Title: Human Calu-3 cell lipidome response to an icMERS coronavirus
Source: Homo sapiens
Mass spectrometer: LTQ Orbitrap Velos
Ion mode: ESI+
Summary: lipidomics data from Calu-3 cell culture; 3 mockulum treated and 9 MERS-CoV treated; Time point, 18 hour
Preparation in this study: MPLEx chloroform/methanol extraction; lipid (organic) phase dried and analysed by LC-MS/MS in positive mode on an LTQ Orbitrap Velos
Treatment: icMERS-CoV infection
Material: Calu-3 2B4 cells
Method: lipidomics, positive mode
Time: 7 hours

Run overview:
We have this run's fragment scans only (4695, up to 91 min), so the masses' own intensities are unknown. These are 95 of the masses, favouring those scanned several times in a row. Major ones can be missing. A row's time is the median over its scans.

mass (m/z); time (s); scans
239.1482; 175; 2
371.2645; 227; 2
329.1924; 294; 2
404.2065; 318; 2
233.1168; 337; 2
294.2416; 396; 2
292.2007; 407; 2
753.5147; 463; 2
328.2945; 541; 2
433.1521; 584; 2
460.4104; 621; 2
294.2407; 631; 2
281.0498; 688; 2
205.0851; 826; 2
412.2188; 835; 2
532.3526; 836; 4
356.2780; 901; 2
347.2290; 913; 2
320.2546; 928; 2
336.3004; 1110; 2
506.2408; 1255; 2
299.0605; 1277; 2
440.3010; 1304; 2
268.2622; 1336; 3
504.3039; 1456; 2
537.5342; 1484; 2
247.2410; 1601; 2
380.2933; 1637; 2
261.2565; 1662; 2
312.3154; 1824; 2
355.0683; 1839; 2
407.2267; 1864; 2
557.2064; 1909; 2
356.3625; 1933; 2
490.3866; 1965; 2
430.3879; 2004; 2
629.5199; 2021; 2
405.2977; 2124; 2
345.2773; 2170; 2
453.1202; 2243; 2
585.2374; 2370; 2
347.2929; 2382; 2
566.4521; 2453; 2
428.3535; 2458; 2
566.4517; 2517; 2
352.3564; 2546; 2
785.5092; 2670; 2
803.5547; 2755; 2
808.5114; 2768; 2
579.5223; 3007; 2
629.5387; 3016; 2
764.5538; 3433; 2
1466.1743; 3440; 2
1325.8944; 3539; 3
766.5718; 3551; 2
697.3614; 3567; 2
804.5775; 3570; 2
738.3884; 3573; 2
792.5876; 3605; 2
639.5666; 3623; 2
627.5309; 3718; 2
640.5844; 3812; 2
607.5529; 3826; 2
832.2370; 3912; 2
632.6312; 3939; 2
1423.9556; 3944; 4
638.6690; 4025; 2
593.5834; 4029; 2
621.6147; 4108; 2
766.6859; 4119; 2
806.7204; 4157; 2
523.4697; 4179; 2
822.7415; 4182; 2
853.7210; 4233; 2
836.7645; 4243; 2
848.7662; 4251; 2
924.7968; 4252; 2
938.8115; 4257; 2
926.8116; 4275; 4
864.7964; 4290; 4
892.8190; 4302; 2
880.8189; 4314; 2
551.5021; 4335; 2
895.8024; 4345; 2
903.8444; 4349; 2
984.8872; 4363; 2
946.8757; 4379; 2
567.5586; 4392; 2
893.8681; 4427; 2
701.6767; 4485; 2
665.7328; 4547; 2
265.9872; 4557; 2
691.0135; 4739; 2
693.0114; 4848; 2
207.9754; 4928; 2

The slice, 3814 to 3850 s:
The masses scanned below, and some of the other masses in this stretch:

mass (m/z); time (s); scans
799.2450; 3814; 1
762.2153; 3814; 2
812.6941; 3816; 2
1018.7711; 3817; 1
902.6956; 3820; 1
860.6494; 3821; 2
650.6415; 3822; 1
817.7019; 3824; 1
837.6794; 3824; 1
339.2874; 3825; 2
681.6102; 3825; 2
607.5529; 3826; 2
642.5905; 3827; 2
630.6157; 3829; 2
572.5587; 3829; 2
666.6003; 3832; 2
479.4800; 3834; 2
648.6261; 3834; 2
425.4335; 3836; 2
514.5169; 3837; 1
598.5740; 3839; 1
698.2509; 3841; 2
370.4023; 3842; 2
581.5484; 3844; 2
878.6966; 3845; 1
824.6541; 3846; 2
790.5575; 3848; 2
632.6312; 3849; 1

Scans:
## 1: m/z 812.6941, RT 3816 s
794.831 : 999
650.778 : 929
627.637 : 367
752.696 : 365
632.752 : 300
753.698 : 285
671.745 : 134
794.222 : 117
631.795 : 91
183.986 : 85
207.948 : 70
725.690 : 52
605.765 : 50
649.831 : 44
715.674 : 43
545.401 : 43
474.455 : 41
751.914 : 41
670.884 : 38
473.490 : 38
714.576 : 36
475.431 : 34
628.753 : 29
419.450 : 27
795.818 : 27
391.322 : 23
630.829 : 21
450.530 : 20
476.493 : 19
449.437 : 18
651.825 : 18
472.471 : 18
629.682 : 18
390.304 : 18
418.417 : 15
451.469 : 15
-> The ion is C48H94NO8+. A better scan would help confirm this. Some main peaks are unassigned, so the spectrum may be mixed.

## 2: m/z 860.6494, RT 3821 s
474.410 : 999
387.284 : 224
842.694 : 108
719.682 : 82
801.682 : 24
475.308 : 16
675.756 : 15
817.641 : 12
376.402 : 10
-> The ion is C51H91NO7P+. A better scan would help confirm this. Estimated probability 0.91.
Peaks: 474.410 C34H52N+

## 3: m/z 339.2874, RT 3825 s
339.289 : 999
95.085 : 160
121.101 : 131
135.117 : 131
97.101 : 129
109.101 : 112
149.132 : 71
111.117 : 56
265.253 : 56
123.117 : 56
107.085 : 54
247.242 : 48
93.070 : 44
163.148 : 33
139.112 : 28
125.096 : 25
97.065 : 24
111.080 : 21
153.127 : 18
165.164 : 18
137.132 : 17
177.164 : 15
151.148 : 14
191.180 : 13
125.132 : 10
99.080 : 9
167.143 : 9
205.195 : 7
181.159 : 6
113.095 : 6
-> Likely formula C21H40O4 ([M+H-H2O]+, ion C21H39O3+). Estimated probability 0.84.
Peaks: 93.070 C7H9+ | 95.085 C7H11+ | 97.065 C6H9O+ | 97.101 C7H13+ | 99.080 C6H11O+ | 107.085 C8H11+ | 109.101 C8H13+ | 111.080 C7H11O+ | 111.117 C8H15+ | 121.101 C9H13+ | 123.117 C9H15+ | 125.096 C8H13O+ | 125.132 C9H17+ | 135.117 C10H15+ | 137.132 C10H17+ | 139.112 C9H15O+ | 149.132 C11H17+ | 151.148 C11H19+ | 153.127 C10H17O+ | 163.148 C12H19+ | 165.164 C12H21+ | 167.143 C11H19O+ | 177.164 C13H21+ | 191.180 C14H23+ | 205.195 C15H25+ | 247.242 C18H31+ (loss of C3H8O3) | 265.253 C18H33O+ (loss of C3H6O2) | 339.289 C21H39O3+ precursor

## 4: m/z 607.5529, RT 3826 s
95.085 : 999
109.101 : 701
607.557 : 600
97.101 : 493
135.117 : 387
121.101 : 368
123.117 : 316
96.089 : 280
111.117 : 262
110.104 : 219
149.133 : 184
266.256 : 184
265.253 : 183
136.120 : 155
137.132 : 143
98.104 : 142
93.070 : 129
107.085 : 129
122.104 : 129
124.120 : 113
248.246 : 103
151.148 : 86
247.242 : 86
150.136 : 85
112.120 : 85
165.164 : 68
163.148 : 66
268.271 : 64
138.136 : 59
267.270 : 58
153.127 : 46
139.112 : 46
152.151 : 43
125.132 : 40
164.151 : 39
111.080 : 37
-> Small ions: 165.164 C12H21+, 163.148 C12H19+, 151.148 C11H19+, 149.133 C11H17+, 137.132 C10H17+, 135.117 C10H15+, 123.117 C9H15+, 121.101 C9H13+, 111.117 C8H15+, 109.101 C8H13+, 107.085 C8H11+, 97.101 C7H13+, 95.085 C7H11+, 93.070 C7H9+. Tentative formulas, best first: C41H71N2O+, score 0.18.

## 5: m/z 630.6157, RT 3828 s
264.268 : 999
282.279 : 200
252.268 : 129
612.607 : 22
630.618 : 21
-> Tentatively the lipid Cer 42:2;O2 (C42H81NO3, [M+H-H2O]+). Estimated probability 0.67.
Peaks: 252.268 C17H34N+ | 264.268 C18H34N+ | 282.279 C18H36NO+ | 630.618 C42H80NO2+ precursor

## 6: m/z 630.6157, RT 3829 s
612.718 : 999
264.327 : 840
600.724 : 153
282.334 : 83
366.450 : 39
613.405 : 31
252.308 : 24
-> The ion is C42H80NO2+. A better scan would help confirm this. Some main peaks are unassigned, so the spectrum may be mixed.

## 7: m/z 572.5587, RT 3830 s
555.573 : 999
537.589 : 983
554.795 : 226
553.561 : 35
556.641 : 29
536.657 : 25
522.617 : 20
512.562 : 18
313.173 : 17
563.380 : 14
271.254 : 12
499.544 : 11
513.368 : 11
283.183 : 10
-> Likely inorganic or metal-containing ion. Estimated probability 0.65.

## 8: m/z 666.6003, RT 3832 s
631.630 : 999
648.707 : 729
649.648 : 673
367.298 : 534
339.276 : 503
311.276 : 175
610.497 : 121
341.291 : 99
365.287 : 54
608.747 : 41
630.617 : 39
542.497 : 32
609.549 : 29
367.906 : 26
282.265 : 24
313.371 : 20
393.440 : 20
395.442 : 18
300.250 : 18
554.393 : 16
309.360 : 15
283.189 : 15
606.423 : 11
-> Ion formula probably C41H80NO5+. A better scan would help confirm this. Some main peaks are unassigned, so the spectrum may be mixed.

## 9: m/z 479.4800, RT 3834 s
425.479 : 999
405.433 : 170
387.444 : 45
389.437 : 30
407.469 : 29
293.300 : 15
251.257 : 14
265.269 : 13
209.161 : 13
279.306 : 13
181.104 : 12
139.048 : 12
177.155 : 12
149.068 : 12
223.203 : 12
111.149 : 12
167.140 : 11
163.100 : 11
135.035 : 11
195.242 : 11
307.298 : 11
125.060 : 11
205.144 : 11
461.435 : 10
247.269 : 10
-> Ion formula probably C32H63O2+. A better scan would help confirm this. Some main peaks are unassigned, so the spectrum may be mixed.

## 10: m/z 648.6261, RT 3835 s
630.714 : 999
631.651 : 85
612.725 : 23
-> Ion formula probably C42H82NO3+. Some main peaks are unassigned, so the spectrum may be mixed.

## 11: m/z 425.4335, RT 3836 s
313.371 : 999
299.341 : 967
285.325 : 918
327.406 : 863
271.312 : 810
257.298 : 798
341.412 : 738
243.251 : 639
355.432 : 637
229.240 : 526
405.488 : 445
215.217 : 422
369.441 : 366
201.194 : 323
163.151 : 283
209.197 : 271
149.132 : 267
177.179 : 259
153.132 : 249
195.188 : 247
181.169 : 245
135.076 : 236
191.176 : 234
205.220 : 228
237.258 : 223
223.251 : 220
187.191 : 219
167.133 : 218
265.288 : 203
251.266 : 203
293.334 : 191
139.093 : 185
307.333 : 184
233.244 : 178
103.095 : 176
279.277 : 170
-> Ion formula probably C28H57O2+. Some main peaks are unassigned, so the spectrum may be mixed.

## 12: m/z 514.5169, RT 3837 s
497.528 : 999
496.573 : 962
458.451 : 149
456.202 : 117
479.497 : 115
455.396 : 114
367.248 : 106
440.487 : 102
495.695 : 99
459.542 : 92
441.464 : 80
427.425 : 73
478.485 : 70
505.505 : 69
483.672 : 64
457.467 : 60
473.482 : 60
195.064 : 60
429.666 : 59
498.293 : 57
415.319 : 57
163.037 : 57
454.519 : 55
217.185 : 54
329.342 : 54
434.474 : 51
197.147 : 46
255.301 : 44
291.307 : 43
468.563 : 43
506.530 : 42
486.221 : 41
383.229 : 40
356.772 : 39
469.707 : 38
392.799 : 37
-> Ion formula probably C32H68NO3+. A better scan would help confirm this.

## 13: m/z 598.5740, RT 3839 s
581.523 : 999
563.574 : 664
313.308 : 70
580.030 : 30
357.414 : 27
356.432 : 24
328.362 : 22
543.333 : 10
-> Ion formula probably C37H76NO4+. Some main peaks are unassigned, so the spectrum may be mixed.

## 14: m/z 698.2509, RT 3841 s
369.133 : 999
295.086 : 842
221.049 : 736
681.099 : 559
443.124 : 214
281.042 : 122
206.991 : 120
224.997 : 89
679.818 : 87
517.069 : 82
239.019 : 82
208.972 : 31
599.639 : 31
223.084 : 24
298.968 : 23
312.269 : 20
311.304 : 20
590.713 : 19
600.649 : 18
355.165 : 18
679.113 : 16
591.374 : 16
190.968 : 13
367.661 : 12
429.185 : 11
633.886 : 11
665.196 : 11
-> Likely siloxane background ion. A better scan would help confirm this. Estimated probability 0.93.

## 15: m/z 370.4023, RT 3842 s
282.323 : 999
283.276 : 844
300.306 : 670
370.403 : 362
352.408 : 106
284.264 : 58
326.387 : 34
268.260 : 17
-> The ion is C24H52NO+. A better scan would help confirm this. Some main peaks are unassigned, so the spectrum may be mixed.

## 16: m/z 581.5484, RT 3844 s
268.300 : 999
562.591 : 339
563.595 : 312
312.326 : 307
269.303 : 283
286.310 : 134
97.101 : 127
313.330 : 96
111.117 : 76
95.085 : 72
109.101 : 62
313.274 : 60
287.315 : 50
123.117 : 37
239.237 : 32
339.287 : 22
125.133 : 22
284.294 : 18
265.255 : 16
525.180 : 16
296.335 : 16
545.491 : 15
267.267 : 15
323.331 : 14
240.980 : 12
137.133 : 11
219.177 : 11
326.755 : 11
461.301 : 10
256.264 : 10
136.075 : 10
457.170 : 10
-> Small ions: 111.117 C8H15+, 109.101 C8H13+, 97.101 C7H13+, 95.085 C7H11+.

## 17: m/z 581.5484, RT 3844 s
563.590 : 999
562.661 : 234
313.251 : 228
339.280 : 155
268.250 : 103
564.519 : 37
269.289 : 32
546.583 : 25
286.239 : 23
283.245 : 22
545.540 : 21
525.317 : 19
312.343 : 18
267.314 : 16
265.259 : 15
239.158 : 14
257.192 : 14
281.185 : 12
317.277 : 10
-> Ion formula probably C37H73O4+. Another ion of the same compound would help confirm this. Some main peaks are unassigned, so the spectrum may be mixed.

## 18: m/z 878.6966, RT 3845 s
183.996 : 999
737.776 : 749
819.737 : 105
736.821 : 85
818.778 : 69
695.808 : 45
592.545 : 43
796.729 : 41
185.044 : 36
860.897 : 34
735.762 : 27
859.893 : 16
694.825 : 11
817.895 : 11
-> Ion formula probably C52H97NO7P+. Another ion of the same compound would help confirm this.

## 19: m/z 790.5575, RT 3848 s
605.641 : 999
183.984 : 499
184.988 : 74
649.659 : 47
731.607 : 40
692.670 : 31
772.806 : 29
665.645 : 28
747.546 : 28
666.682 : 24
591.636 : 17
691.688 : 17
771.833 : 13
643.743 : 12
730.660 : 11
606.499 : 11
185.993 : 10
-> The ion is C42H81NO10P+. A better scan would help confirm this.

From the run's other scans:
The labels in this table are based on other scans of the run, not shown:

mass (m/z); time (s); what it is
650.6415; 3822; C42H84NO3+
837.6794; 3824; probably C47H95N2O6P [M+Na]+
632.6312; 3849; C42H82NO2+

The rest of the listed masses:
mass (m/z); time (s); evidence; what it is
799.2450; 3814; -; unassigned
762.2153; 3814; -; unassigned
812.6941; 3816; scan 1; probably C48H94NO8+ (the spectrum may be mixed)
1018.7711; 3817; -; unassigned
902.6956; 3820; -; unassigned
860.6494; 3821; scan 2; probably C51H91NO7P+
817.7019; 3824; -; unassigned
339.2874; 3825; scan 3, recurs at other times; probably C21H40O4 [M+H-H2O]+ (perhaps background, or a peak's tail)
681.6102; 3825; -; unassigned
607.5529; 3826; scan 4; unassigned
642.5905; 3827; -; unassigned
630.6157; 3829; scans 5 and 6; tentatively Cer 42:2;O2, C42H81NO3 [M+H-H2O]+
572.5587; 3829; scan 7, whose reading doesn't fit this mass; unassigned
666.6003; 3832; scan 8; tentatively C41H80NO5+ (the spectrum may be mixed)
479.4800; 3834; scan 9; tentatively C32H63O2+ (the spectrum may be mixed)
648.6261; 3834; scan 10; tentatively C42H82NO3+ (the spectrum may be mixed)
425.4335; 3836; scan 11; tentatively C28H57O2+ (the spectrum may be mixed)
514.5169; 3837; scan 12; tentatively C32H68NO3+
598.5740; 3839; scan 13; tentatively C37H76NO4+ (the spectrum may be mixed)
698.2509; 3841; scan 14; probably a siloxane background ion
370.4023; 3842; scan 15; probably C24H52NO+ (the spectrum may be mixed)
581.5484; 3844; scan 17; tentatively C37H73O4+ (the spectrum may be mixed)
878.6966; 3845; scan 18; tentatively C52H97NO7P+
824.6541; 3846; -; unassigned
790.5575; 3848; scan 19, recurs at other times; probably C42H81NO10P+ (perhaps background, or a peak's tail)